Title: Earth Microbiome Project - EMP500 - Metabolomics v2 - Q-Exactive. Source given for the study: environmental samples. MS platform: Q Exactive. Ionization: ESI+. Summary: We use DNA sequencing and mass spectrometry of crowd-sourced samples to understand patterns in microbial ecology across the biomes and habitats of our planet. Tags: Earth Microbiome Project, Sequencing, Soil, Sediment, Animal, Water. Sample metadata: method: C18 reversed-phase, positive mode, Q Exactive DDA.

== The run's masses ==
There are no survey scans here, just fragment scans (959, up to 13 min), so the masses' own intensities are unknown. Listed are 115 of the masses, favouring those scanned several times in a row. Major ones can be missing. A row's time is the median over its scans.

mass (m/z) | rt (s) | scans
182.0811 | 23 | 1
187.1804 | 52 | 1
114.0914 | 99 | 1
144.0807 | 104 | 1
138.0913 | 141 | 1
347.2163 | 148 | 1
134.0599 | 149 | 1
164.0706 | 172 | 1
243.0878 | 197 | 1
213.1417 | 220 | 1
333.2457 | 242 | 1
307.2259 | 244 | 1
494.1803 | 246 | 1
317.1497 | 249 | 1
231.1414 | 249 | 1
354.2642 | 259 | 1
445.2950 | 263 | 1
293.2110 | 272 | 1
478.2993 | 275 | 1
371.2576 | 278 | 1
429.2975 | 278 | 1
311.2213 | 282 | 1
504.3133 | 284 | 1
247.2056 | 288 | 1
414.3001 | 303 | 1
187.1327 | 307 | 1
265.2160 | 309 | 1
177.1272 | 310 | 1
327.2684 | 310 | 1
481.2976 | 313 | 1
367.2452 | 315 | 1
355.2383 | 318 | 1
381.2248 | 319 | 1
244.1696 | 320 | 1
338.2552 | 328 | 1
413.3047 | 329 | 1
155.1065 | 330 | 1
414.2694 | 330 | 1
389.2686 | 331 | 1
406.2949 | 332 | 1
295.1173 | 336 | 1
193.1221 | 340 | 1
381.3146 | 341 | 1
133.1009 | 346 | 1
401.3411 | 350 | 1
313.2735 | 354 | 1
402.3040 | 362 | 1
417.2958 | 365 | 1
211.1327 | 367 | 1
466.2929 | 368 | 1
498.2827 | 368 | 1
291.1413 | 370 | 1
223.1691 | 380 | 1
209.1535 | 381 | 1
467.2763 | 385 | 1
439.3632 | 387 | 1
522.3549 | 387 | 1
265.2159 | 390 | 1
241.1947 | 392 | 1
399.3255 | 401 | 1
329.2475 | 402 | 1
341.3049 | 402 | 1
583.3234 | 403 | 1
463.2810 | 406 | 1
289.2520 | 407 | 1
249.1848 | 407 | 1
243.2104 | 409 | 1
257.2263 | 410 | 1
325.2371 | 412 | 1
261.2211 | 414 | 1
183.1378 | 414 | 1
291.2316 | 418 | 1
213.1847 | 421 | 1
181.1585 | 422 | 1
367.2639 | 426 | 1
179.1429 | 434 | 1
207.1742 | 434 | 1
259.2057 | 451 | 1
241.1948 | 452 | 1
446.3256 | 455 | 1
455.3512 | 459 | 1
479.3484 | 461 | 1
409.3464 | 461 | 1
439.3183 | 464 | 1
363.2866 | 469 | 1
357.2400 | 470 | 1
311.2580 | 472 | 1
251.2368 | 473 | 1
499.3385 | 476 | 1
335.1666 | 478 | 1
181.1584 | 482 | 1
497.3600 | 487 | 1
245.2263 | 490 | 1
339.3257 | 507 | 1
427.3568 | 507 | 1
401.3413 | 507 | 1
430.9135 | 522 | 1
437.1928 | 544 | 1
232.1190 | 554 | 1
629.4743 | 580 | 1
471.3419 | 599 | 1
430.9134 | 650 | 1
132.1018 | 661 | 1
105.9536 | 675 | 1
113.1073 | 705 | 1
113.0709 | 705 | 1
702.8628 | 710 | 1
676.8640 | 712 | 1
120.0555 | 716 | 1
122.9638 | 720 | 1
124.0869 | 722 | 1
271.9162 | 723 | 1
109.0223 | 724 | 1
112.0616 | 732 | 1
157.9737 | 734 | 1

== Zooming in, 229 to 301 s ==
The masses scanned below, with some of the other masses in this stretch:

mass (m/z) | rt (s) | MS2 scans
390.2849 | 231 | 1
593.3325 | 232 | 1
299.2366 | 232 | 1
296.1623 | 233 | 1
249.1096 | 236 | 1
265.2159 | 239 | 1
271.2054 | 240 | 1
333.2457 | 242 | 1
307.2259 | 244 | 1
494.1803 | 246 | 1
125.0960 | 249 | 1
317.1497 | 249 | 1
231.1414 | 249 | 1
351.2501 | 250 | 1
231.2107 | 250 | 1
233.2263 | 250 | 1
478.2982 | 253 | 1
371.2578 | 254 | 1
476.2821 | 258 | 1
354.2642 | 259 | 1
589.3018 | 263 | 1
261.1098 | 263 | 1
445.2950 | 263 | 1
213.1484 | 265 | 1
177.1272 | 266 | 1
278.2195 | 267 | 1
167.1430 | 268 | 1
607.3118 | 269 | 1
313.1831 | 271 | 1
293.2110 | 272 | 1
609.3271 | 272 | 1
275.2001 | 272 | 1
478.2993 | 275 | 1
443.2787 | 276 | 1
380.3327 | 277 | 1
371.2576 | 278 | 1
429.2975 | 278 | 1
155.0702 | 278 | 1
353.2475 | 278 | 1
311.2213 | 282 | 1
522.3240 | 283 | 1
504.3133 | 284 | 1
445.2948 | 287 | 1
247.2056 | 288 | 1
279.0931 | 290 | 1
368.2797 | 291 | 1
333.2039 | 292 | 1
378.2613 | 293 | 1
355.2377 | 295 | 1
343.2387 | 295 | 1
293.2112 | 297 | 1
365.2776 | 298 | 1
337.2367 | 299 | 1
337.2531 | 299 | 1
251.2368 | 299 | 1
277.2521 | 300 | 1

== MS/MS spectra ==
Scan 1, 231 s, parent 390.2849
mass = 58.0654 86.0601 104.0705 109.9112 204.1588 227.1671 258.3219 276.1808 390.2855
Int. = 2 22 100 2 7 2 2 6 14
Tentative composition C20H40NO6+. Another ion of the same compound would help confirm this.
Peaks:
  86.0601 C4H8NO+
  104.0705 C4H10NO2+
  204.1588 C10H22NO3+
  276.1808 C13H26NO5+
  390.2855 C20H40NO6+ (precursor)

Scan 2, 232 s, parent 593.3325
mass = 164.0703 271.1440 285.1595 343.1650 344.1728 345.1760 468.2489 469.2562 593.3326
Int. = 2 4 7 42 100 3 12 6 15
C33H45N4O6+; most likely C33H44N4O6 as [M+H]+. No structure assigned. Class: Tetrapyrroles and derivatives.
Peaks:
  285.1595 C17H21N2O2+
  343.1650 C19H23N2O4+
  344.1728 C19H24N2O4+•
  468.2489 C26H34N3O5+
  593.3326 C33H45N4O6+ (precursor)
Chance of each structure for C33H44N4O6 [M+H]+:
  CCC1=C(C)C(Cc2[nH]c(C=C3N=C(CC4NC(=O)C(C)C4CC)C(C)=C3CCC(=O)O)c(CCC(=O)O)c2C)NC1=O (in silico) 0.16
  something else 0.84

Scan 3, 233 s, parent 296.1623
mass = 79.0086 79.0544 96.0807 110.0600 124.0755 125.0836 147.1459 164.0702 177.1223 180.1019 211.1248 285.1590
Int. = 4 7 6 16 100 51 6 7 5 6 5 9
Ranked ion formulas (unconfirmed): C12H27NO5P+ 0.54. Top candidate: [M+H]+ of C12H26NO5P. Assuming C12H27NO5P+: peaks explained: 180.1019 C10H14NO2+, 164.0702 C9H10NO2+, 124.0755 C7H10NO+, 110.0600 C6H8NO+, 96.0807 C6H10N+, 79.0544 C6H7+.

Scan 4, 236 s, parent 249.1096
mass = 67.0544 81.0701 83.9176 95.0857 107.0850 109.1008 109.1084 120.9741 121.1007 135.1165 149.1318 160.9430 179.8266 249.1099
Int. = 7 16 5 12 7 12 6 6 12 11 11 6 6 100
C12H18NaO4+; most likely C12H18O4 as [M+Na]+. No structure assigned.
Peaks:
  67.0544 C5H7+
  81.0701 C6H9+
  95.0857 C7H11+
  107.0850 C8H11+
  109.1008 C8H13+
  135.1165 C10H15+
  249.1099 C12H18NaO4+ (precursor)

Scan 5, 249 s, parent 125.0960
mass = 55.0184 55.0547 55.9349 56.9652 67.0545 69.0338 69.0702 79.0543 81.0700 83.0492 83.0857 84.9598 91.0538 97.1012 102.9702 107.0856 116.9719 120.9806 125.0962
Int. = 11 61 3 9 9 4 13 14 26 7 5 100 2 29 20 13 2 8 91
C8H13O+; most likely C8H12O as [M+H]+. No structure assigned.
Peaks:
  55.0184 C3H3O+
  55.0547 C4H7+
  67.0545 C5H7+
  69.0702 C5H9+
  79.0543 C6H7+
  81.0700 C6H9+
  83.0492 C5H7O+
  83.0857 C6H11+
  97.1012 C7H13+
  107.0856 C8H11+
  125.0962 C8H13O+ (precursor)

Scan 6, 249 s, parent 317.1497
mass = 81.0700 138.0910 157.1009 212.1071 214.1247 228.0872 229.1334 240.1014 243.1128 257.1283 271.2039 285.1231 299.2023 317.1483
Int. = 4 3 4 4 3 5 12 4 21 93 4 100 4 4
C17H21N2O4+; most likely C17H20N2O4 as [M+H]+. No structure assigned.
Peaks:
  81.0700 C6H9+
  229.1334 C14H17N2O+
  243.1128 C14H15N2O2+
  257.1283 C15H17N2O2+
  285.1231 C16H17N2O3+
  317.1483 C17H21N2O4+ (precursor)

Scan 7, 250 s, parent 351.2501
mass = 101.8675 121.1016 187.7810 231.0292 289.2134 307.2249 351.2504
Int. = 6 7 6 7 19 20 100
Tentative composition C19H36NaO4+.
Peaks:
  289.2134 C17H30NaO2+
  307.2249 C17H32NaO3+
  351.2504 C19H36NaO4+ (precursor)

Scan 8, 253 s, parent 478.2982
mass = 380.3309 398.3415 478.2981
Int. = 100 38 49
Tentative composition C27H44NO4S+.
Peaks:
  380.3309 C27H42N+
  398.3415 C27H44NO+
  478.2981 C27H44NO4S+ (precursor)

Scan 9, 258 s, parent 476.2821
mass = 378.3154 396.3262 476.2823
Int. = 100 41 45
Tentative composition C27H42NO4S+. Class: Steroids and steroid derivatives.
Peaks:
  378.3154 C27H40N+
  396.3262 C27H42NO+
  476.2823 C27H42NO4S+ (precursor)

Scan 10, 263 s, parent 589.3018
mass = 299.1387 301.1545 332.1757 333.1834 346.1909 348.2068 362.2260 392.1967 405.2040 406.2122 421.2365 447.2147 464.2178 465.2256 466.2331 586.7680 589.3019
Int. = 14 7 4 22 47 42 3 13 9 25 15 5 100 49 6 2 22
C33H41N4O6+; most likely C33H40N4O6 as [M+H]+. No structure assigned.
Peaks:
  299.1387 C17H19N2O3+
  301.1545 C17H21N2O3+
  332.1757 C21H22N3O+
  333.1834 C21H23N3O+•
  346.1909 C22H24N3O+
  348.2068 C22H26N3O+
  392.1967 C23H26N3O3+
  406.2122 C24H28N3O3+
  421.2365 C27H33O4+
  464.2178 C26H30N3O5+
  466.2331 C26H32N3O5+
  589.3019 C33H41N4O6+ (precursor)
Chance of each structure for C33H40N4O6 [M+H]+:
  CC=C1C(=CC2=NC(=Cc3[nH]c(CC4NC(=O)C(CC)=C4C)c(C)c3CCC(=O)O)C(CCC(=O)O)=C2C)NC(=O)C1C (in silico) 0.10
  something else 0.90

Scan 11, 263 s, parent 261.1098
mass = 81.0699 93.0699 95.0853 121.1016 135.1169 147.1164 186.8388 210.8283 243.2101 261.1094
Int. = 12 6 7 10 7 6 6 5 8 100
C13H18NaO4+; most likely C13H18O4 as [M+Na]+. No structure assigned. This scan alone may not settle the call.
Peaks:
  81.0699 C6H9+
  93.0699 C7H9+
  95.0853 C7H11+
  135.1169 C10H15+
  147.1164 C11H15+
  261.1094 C13H18NaO4+ (precursor)

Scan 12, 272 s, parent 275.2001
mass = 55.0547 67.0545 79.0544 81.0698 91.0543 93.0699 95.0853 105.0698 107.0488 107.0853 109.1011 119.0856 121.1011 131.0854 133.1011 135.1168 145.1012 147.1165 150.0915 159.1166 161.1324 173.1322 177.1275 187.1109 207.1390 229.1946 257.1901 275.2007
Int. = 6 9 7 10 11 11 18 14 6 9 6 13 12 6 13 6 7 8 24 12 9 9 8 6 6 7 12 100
Composition C18H27O2+; not identified further. Class: Fatty Acyls.
Peaks:
  55.0547 C4H7+
  67.0545 C5H7+
  79.0544 C6H7+
  81.0698 C6H9+
  91.0543 C7H7+
  93.0699 C7H9+
  95.0853 C7H11+
  105.0698 C8H9+
  107.0488 C7H7O+
  107.0853 C8H11+
  109.1011 C8H13+
  119.0856 C9H11+
  131.0854 C10H11+
  133.1011 C10H13+
  135.1168 C10H15+
  145.1012 C11H13+
  147.1165 C11H15+
  159.1166 C12H15+
  161.1324 C12H17+
  173.1322 C13H17+
  177.1275 C12H17O+
  187.1109 C13H15O+
  229.1946 C17H25+
  257.1901 C18H25O+
  275.2007 C18H27O2+ (precursor)

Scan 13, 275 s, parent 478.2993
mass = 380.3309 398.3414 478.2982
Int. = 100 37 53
Tentative composition C27H44NO4S+.
Peaks:
  380.3309 C27H42N+
  398.3414 C27H44NO+
  478.2982 C27H44NO4S+ (precursor)

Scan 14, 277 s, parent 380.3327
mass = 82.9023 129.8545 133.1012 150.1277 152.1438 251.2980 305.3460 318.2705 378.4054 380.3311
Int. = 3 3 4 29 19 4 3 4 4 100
Fragments with one fitting formula: 152.1438 C10H18N+, 150.1277 C10H16N+, 133.1012 C10H13+.

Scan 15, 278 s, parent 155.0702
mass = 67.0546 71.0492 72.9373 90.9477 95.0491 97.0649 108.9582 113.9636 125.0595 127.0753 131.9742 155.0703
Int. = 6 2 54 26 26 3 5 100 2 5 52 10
Composition C8H11O3+; not identified further. Much of the strong signal is not assigned to this ion.

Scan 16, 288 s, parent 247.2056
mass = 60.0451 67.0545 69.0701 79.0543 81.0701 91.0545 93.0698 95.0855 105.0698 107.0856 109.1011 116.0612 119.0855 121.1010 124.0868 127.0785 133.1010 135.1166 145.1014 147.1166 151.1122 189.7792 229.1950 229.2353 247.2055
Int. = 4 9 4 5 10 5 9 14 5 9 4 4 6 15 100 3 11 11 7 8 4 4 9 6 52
Composition C17H27O+; not identified further.

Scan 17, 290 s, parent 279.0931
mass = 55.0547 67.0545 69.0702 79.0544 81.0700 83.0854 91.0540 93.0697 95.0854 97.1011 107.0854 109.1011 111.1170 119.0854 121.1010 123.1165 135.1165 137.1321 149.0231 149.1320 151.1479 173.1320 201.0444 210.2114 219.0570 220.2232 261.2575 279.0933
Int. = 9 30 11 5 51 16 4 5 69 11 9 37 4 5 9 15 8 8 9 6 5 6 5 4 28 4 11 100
Composition C18H16OP+; not identified further.

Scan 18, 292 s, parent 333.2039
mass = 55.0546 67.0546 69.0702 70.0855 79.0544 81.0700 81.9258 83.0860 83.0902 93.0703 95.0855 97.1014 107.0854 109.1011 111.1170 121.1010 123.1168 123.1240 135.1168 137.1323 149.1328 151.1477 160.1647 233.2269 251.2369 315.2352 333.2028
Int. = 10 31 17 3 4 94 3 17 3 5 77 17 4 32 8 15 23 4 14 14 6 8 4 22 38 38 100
Tentative composition C18H30NaO4+. This scan alone may not settle the call.
Peaks:
  55.0546 C4H7+
  67.0546 C5H7+
  69.0702 C5H9+
  79.0544 C6H7+
  81.0700 C6H9+
  83.0860 C6H11+
  93.0703 C7H9+
  95.0855 C7H11+
  97.1014 C7H13+
  107.0854 C8H11+
  109.1011 C8H13+
  111.1170 C8H15+
  123.1168 C9H15+
  135.1168 C10H15+
  137.1323 C10H17+
  149.1328 C11H17+
  151.1477 C11H19+
  333.2028 C18H30NaO4+ (precursor)

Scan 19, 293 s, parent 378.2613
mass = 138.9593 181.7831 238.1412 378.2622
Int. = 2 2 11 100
Tentative composition C20H37NNaO4+.
Peaks:
  238.1412 C11H21NNaO3+
  378.2622 C20H37NNaO4+ (precursor)

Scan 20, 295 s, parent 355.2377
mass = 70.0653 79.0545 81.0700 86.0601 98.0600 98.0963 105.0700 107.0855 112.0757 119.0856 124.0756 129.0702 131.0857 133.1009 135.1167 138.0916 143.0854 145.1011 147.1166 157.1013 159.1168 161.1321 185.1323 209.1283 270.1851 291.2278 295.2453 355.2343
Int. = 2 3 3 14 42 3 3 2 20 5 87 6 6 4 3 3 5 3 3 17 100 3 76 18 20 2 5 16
Tentative composition C22H31N2O2+. This scan alone may not settle the call.
Peaks:
  86.0601 C4H8NO+
  98.0600 C5H8NO+
  112.0757 C6H10NO+
  119.0856 C9H11+
  124.0756 C7H10NO+
  129.0702 C10H9+
  131.0857 C10H11+
  133.1009 C10H13+
  143.0854 C11H11+
  157.1013 C12H13+
  159.1168 C12H15+
  185.1323 C14H17+
  209.1283 C11H17N2O2+
  270.1851 C18H24NO+
  355.2343 C22H31N2O2+ (precursor)

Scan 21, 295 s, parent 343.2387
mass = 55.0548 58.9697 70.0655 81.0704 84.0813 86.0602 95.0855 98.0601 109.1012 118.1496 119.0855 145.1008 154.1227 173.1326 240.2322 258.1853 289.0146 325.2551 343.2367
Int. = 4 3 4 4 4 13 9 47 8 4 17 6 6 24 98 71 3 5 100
Fragments with one fitting formula: 173.1326 C13H17+, 154.1227 C9H16NO+, 145.1008 C11H13+, 119.0855 C9H11+, 109.1012 C8H13+, 98.0601 C5H8NO+, 95.0855 C7H11+, 86.0602 C4H8NO+. Ranked ion formulas (unconfirmed): C21H31N2O2+ 0.37.

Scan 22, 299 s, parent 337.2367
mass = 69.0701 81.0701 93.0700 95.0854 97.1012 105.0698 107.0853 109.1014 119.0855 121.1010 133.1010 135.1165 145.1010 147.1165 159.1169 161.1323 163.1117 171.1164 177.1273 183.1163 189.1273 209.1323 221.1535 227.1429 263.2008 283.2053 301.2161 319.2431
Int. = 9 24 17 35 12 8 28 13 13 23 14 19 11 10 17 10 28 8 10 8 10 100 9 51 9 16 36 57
Composition C20H33O4+; not identified further.
Peaks:
  69.0701 C5H9+
  81.0701 C6H9+
  93.0700 C7H9+
  95.0854 C7H11+
  97.1012 C7H13+
  105.0698 C8H9+
  107.0853 C8H11+
  109.1014 C8H13+
  119.0855 C9H11+
  133.1010 C10H13+
  135.1165 C10H15+
  145.1010 C11H13+
  147.1165 C11H15+
  159.1169 C12H15+
  161.1323 C12H17+
  163.1117 C11H15O+
  171.1164 C13H15+
  177.1273 C12H17O+
  183.1163 C14H15+
  189.1273 C13H17O+
  221.1535 C14H21O2+
  263.2008 C17H27O2+
  283.2053 C20H27O+
  301.2161 C20H29O2+

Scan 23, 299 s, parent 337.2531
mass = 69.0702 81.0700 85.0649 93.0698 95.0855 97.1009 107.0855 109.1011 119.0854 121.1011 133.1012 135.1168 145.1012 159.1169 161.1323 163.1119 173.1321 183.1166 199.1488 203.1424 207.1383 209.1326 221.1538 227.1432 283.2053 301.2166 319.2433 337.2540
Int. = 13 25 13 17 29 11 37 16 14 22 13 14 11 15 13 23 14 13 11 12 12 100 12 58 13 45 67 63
Tentative composition C24H33O+. This scan alone may not settle the call.
Peaks:
  69.0702 C5H9+
  81.0700 C6H9+
  85.0649 C5H9O+
  93.0698 C7H9+
  95.0855 C7H11+
  97.1009 C7H13+
  107.0855 C8H11+
  109.1011 C8H13+
  119.0854 C9H11+
  133.1012 C10H13+
  135.1168 C10H15+
  145.1012 C11H13+
  159.1169 C12H15+
  161.1323 C12H17+
  163.1119 C11H15O+
  173.1321 C13H17+
  183.1166 C14H15+
  199.1488 C15H19+
  203.1424 C14H19O+
  209.1326 C16H17+
  227.1432 C16H19O+
  283.2053 C20H27O+
  337.2540 C24H33O+ (precursor)

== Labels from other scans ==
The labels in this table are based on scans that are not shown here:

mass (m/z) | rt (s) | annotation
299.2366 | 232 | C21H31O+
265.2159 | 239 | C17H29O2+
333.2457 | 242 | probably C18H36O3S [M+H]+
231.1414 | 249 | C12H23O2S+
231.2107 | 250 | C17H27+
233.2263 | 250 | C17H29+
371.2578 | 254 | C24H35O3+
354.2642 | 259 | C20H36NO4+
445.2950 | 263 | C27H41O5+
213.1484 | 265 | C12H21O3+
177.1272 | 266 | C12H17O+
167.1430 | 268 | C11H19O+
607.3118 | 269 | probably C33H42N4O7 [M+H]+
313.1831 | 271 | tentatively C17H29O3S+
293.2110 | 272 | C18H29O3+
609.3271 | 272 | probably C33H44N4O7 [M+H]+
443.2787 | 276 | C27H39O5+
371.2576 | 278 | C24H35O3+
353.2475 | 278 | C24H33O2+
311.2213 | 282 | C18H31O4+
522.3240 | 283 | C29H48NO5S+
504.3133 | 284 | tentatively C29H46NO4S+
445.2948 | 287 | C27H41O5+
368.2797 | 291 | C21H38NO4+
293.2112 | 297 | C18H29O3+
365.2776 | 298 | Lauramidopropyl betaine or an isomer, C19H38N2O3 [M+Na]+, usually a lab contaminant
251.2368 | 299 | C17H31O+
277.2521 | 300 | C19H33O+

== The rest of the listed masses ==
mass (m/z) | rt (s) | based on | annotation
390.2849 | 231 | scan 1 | tentatively C20H40NO6+
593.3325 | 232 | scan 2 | probably C33H44N4O6 [M+H]+
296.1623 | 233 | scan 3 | not assigned
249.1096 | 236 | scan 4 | probably C12H18O4 [M+Na]+
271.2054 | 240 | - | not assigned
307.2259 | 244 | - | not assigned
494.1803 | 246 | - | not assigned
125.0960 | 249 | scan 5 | probably C8H12O [M+H]+
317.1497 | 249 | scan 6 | probably C17H20N2O4 [M+H]+
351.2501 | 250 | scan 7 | tentatively C19H36NaO4+
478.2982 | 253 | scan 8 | tentatively C27H44NO4S+
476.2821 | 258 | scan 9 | tentatively C27H42NO4S+
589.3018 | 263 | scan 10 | probably C33H40N4O6 [M+H]+
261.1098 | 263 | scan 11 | probably C13H18O4 [M+Na]+
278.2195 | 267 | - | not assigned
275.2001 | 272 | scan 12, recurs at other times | C18H27O2+ (perhaps background, or a peak's tail)
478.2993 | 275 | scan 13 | tentatively C27H44NO4S+
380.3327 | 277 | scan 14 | not assigned
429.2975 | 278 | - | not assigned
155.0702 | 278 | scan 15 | probably C8H11O3+ (the spectrum may be mixed)
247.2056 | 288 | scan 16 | probably C17H27O+
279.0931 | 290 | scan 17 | probably C18H16OP+
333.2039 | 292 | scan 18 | tentatively C18H30NaO4+
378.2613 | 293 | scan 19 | tentatively C20H37NNaO4+
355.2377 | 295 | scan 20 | tentatively C22H31N2O2+
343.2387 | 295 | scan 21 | not assigned
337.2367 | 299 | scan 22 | C20H33O4+
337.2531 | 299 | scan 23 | tentatively C24H33O+